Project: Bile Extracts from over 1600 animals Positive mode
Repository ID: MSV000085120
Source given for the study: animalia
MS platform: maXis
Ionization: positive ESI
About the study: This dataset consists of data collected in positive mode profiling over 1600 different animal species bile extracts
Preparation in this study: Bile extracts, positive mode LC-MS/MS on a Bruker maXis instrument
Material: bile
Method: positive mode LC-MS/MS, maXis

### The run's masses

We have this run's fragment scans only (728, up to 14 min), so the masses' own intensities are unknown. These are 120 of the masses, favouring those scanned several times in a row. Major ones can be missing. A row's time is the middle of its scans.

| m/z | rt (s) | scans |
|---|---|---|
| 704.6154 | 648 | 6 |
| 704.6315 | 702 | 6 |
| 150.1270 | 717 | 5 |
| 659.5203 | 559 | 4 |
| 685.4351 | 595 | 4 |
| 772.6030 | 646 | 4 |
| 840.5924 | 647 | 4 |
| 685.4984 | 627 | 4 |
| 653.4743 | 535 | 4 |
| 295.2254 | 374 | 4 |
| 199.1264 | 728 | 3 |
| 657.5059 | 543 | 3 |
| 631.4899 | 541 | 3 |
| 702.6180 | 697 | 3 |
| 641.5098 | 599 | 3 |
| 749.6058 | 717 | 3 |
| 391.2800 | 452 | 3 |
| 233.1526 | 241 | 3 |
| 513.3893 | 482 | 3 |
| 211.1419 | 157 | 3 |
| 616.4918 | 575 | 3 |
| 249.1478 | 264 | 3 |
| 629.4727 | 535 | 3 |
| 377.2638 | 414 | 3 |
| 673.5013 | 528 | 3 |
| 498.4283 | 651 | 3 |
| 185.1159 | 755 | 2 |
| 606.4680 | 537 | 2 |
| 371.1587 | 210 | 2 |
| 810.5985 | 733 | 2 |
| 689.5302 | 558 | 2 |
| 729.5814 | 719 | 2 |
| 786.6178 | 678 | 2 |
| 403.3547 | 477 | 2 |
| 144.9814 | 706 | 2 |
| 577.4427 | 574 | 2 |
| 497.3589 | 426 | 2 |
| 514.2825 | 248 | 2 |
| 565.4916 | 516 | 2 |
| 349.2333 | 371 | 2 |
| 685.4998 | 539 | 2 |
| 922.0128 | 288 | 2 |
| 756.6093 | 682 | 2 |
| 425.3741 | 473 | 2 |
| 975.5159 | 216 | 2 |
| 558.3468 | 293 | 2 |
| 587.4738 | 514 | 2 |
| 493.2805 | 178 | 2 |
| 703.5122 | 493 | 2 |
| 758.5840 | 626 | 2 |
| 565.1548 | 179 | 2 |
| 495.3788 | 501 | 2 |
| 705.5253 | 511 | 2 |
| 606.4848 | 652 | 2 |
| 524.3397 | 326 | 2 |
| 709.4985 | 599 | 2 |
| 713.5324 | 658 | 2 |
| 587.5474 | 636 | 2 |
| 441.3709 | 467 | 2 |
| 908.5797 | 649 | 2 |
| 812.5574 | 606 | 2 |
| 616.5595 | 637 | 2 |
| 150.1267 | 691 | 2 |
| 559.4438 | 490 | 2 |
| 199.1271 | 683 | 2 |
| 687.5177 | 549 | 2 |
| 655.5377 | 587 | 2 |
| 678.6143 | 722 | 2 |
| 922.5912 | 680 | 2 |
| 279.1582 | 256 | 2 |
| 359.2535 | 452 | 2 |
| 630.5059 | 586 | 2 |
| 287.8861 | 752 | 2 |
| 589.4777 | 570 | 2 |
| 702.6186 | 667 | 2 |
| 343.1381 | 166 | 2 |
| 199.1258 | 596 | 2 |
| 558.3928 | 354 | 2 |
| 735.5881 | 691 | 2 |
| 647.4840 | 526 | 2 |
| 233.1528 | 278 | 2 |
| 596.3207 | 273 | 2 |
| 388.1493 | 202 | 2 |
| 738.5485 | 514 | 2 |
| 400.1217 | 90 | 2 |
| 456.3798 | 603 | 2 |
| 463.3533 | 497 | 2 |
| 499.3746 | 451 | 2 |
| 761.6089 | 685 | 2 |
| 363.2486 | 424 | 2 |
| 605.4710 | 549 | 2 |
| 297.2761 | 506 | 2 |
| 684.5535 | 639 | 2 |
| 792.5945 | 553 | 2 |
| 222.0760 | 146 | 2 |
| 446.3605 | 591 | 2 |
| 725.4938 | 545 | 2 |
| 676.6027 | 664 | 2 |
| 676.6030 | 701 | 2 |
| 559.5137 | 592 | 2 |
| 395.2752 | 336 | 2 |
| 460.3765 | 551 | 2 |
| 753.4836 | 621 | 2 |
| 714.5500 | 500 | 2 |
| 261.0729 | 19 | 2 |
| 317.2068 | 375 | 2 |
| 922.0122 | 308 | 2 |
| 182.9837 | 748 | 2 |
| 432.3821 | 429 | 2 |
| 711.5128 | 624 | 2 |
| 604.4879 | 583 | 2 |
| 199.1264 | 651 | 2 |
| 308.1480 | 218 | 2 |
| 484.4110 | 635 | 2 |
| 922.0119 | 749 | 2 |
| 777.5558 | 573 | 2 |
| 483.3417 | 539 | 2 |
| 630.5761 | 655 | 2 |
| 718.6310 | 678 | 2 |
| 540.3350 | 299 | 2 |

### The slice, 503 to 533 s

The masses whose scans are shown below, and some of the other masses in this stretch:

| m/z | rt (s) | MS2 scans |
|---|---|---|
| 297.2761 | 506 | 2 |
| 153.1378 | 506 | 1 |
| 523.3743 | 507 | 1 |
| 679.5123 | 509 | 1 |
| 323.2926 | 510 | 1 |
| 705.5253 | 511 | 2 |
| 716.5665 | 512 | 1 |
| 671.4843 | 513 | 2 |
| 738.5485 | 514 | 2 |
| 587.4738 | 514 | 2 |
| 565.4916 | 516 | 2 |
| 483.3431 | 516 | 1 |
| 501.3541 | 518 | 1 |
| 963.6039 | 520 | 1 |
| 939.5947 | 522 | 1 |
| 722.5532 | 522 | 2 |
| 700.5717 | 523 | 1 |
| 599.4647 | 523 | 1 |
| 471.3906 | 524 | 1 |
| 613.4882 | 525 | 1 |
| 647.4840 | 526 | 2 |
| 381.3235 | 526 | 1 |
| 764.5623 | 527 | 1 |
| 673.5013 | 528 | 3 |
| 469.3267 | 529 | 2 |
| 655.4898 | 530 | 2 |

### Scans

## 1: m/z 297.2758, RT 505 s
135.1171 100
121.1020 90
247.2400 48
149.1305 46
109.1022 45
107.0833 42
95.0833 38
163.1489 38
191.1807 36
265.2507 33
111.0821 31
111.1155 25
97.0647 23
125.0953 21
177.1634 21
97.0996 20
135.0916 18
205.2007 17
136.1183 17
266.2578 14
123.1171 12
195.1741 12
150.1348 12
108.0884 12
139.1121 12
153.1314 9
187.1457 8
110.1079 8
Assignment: A weak lead: FA 18:1 methyl ester, C19H36O2, [M+H]+. This scan alone may not settle the call. Estimated probability 0.54.
Annotated peaks: m/z 265.2507 C18H33O+ (CH4O lost) | m/z 247.2400 C18H31+ | m/z 195.1741 C13H23O+ | m/z 139.1121 C9H15O+ | m/z 135.1171 C10H15+ | m/z 125.0953 C8H13O+ | m/z 123.1171 C9H15+ | m/z 121.1020 C9H13+ | m/z 111.1155 C8H15+ | m/z 97.0996 C7H13+ | m/z 97.0647 C6H9O+

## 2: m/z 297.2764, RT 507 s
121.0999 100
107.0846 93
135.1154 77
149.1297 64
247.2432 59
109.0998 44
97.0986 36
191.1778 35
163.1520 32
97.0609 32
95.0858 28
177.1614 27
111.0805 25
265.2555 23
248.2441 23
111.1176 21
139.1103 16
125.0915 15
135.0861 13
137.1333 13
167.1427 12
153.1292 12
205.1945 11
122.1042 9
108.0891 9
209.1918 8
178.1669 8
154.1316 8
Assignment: A weak lead: FA 18:1 methyl ester, C19H36O2, [M+H]+. Estimated probability 0.56.
Annotated peaks: m/z 247.2432 C18H31+ | m/z 167.1427 C11H19O+ | m/z 139.1103 C9H15O+ | m/z 137.1333 C10H17+ | m/z 135.1154 C10H15+ | m/z 121.0999 C9H13+ | m/z 111.1176 C8H15+ | m/z 111.0805 C7H11O+ | m/z 109.0998 C8H13+ | m/z 107.0846 C8H11+ | m/z 95.0858 C7H11+

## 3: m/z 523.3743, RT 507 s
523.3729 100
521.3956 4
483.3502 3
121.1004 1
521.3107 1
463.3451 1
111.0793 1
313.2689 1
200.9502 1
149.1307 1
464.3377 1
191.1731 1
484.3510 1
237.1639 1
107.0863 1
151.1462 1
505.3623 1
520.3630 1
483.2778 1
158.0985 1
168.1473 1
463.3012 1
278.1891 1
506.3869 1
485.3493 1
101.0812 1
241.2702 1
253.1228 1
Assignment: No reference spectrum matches. No formula scored well. Precursor loses H2O to 505.3623. Fragments with one fitting formula: 121.1004 C9H13+, 107.0863 C8H11+, 101.0812 C3H9N4+.

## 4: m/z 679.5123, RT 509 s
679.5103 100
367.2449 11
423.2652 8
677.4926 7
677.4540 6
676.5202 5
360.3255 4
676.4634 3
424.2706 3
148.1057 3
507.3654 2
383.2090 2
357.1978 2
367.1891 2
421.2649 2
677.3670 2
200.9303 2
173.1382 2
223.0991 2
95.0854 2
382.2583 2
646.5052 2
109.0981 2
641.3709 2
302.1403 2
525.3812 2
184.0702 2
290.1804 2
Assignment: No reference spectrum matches. No formula scored well. Fragments with one fitting formula: 173.1382 C7H17N4O+, 95.0854 C7H11+.

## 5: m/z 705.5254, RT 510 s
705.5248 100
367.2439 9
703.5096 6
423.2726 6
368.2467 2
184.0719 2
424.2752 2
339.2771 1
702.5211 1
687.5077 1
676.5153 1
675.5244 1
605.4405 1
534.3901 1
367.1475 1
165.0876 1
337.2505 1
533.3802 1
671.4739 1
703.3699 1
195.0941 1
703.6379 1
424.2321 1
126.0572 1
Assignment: Ion formula probably C40H74NaO8+. Estimated probability 0.68.
Annotated peaks: m/z 705.5248 C40H74NaO8+ (precursor) | m/z 605.4405 C34H62NaO7+ | m/z 533.3802 C30H54NaO6+ | m/z 165.0876 C8H14NaO2+

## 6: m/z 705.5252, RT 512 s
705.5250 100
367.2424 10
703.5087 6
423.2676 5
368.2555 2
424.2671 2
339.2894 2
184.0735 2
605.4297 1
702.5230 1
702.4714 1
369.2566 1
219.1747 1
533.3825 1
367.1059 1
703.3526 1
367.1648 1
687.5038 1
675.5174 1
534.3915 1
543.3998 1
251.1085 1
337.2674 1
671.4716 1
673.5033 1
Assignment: Ion formula probably C40H74NaO8+.

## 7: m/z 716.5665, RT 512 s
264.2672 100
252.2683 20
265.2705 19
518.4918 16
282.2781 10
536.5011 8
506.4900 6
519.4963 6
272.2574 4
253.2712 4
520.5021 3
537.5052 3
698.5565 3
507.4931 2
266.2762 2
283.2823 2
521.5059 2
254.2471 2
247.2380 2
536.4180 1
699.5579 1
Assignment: Likely the lipid HexCer 34:1;O3 (C40H77NO9, [M+H]+). Estimated probability 0.72.
Annotated peaks: m/z 536.5011 C34H66NO3+ | m/z 518.4918 C34H64NO2+ | m/z 506.4900 C33H64NO2+ | m/z 282.2781 C18H36NO+ | m/z 264.2672 C18H34N+ | m/z 252.2683 C17H34N+

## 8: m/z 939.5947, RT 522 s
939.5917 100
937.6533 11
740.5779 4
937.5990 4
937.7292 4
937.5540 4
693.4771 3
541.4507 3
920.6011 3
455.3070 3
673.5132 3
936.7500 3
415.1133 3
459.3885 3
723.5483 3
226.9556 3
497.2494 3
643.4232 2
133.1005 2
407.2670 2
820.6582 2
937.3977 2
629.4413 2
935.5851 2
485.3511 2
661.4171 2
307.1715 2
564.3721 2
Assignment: Ion formula probably C51H88O13P+. This scan alone may not settle the call.

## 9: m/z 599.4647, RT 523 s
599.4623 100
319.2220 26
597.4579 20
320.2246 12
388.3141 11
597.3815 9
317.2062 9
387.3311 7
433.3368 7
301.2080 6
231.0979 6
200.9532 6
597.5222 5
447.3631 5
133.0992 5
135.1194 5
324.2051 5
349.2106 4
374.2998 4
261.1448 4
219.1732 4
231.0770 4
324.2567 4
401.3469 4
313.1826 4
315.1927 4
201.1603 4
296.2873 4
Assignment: Ion formula probably C36H64NaO5+. This scan alone may not settle the call.

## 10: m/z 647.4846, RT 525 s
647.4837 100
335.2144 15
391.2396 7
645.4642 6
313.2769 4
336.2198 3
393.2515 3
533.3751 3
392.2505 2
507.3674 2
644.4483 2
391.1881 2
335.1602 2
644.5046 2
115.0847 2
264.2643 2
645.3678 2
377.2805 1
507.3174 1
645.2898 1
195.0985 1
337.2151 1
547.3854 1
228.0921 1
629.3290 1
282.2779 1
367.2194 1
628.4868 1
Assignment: Ion formula probably C37H68NaO7+. This scan alone may not settle the call.

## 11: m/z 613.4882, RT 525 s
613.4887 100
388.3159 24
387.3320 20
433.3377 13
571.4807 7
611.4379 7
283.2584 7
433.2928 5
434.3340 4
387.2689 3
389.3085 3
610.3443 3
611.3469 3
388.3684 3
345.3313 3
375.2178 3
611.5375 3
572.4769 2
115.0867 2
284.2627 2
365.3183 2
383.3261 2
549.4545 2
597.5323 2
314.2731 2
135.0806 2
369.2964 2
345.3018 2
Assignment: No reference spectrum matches. No formula scored well. Precursor loses C2H2O to 571.4807. Fragments with one fitting formula: 115.0867 C5H11N2O+.

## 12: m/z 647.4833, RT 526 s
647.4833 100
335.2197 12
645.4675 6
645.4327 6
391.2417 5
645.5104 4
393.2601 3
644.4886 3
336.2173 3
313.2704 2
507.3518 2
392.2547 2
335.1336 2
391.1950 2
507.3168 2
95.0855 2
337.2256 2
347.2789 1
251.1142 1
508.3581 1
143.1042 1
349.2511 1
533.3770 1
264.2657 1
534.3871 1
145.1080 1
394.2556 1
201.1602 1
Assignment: Ion formula probably C37H68NaO7+. This scan alone may not settle the call.

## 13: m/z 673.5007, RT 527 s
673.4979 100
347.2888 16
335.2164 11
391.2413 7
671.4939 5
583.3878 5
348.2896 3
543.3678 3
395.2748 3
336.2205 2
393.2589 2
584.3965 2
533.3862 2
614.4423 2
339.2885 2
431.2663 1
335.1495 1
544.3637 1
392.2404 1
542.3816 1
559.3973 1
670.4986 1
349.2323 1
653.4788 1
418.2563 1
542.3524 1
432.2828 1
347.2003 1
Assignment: Ion formula probably C39H70NaO7+. This ion alone may not settle the call. Estimated probability 0.65.
Annotated peaks: m/z 559.3973 C32H56NaO6+ | m/z 543.3678 C31H52NaO6+ | m/z 533.3862 C32H53O6+ | m/z 393.2589 C21H38NaO5+ | m/z 391.2413 C21H36NaO5+ | m/z 349.2323 C19H34NaO4+ | m/z 347.2888 C21H40NaO2+ | m/z 335.2164 C18H32NaO4+

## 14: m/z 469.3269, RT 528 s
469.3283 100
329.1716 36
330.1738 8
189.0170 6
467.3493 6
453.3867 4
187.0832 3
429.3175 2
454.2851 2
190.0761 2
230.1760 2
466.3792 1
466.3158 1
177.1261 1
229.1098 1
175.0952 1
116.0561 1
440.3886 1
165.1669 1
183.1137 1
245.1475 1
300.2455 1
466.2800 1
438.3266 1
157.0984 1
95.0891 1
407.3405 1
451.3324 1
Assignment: Ion formula probably C28H46NaO4+. Estimated probability 0.84. Class: Benzene and substituted derivatives.
Chance of each structure for C28H46O4 [M+Na]+: Didecyl phthalate, CCCCCCCCCCOC(=O)c1ccccc1C(=O)OCCCCCCCCCC 15% | bis(5-methyl-2-propan-2-ylhexyl) benzene-1,2-dicarboxylate, CC(C)CCC(COC(=O)c1ccccc1C(=O)OCC(CCC(C)C)C(C)C)C(C)C 5% | bis(2-propylheptyl) benzene-1,2-dicarboxylate, CCCCCC(CCC)COC(=O)c1ccccc1C(=O)OCC(CCC)CCCCC 5% | CCCC(C)CCCCCOC(=O)c1ccccc1C(=O)OCCCCCCCC(C)C 3% | other 72%
Annotated peaks: m/z 469.3283 C28H46NaO4+ (precursor) | m/z 329.1716 C18H26NaO4+

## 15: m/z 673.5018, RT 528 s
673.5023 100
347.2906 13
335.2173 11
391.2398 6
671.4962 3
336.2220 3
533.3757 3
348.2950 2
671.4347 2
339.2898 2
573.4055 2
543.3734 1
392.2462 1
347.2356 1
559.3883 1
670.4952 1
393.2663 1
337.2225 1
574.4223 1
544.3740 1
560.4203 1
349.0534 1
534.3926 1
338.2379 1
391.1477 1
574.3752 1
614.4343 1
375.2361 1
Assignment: Ion formula probably C39H70NaO7+. This ion alone may not settle the call. Estimated probability 0.56.
Annotated peaks: m/z 673.5023 C39H70NaO7+ (precursor) | m/z 533.3757 C30H54NaO6+ | m/z 339.2898 C21H39O3+ | m/z 335.2173 C18H32NaO4+

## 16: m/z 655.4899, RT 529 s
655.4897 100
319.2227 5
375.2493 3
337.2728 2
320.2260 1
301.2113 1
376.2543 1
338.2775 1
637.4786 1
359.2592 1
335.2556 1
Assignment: C39H68NaO6+; most likely C39H68O6 as [M+Na]+. No structure assigned. Estimated probability 0.74. Class: Glycerolipids.
Annotated peaks: m/z 655.4897 C39H68NaO6+ (precursor) | m/z 637.4786 C39H66NaO5+ (H2O lost) | m/z 359.2592 C23H35O3+ | m/z 319.2227 C18H32NaO3+ | m/z 301.2113 C18H30NaO2+

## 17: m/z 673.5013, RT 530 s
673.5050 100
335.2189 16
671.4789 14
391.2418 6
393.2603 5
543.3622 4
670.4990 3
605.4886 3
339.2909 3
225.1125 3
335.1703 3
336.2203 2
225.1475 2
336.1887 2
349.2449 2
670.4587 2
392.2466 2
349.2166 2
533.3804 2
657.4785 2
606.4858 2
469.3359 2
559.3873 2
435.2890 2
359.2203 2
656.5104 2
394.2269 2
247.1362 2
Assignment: Ion formula probably C39H70NaO7+. This ion alone may not settle the call. Estimated probability 0.67.
Annotated peaks: m/z 673.5050 C39H70NaO7+ (precursor) | m/z 543.3622 C31H52NaO6+ | m/z 391.2418 C21H36NaO5+ | m/z 349.2166 C24H29O2+ | m/z 339.2909 C21H39O3+ | m/z 225.1475 C13H21O3+ | m/z 225.1125 C12H17O4+

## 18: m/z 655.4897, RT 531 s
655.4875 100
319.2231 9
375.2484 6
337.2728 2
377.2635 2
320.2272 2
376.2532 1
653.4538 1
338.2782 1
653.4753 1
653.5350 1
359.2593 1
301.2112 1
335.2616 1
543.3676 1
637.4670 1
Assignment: C39H68NaO6+; most likely C39H68O6 as [M+Na]+. No structure assigned. Estimated probability 0.73. Class: Glycerolipids.
Annotated peaks: m/z 655.4875 C39H68NaO6+ (precursor) | m/z 543.3676 C31H52NaO6+ | m/z 377.2635 C21H38NaO4+ | m/z 375.2484 C21H36NaO4+ | m/z 359.2593 C23H35O3+ | m/z 319.2231 C18H32NaO3+ | m/z 301.2112 C18H30NaO2+

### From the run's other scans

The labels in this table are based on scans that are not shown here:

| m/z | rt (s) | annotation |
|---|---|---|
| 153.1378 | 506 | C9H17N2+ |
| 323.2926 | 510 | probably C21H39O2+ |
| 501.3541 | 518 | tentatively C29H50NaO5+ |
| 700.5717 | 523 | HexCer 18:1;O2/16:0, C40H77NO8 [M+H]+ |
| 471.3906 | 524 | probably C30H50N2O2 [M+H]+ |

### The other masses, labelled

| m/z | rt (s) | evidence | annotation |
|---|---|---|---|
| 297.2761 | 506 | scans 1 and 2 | tentatively FA 18:1 methyl ester, C19H36O2 [M+H]+ |
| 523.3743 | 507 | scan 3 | unknown |
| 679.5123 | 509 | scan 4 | unknown |
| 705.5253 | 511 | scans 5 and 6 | tentatively C40H74NaO8+ |
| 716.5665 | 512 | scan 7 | likely HexCer 34:1;O3, C40H77NO9 [M+H]+ |
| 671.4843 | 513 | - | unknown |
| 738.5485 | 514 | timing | probably [M+Na]+ of the molecule that gives 716.5665 (likely HexCer 34:1;O3) |
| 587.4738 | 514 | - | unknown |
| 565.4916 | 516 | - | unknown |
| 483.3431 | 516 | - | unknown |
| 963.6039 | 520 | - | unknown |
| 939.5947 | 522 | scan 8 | tentatively C51H88O13P+ |
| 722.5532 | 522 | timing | probably [M+Na]+ of the molecule that gives 700.5717 (HexCer 18:1;O2/16:0) |
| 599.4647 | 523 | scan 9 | tentatively C36H64NaO5+ |
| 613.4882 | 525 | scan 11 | unknown |
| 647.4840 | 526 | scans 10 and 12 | tentatively C37H68NaO7+ |
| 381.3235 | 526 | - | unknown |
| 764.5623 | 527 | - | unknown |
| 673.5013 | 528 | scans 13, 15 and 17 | tentatively C39H70NaO7+ |
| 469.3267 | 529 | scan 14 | tentatively C28H46NaO4+ |
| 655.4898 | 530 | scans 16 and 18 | probably C39H68O6 [M+Na]+ |

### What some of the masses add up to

- At 512 s, 2 masses probably come from one molecule, likely HexCer 34:1;O3 (C40H77NO9): 716.5665 [M+H]+ and 738.5485 [M+Na]+.
- At 523 s, 2 masses probably come from one molecule, HexCer 18:1;O2/16:0 (C40H77NO8): 700.5717 [M+H]+ and 722.5532 [M+Na]+.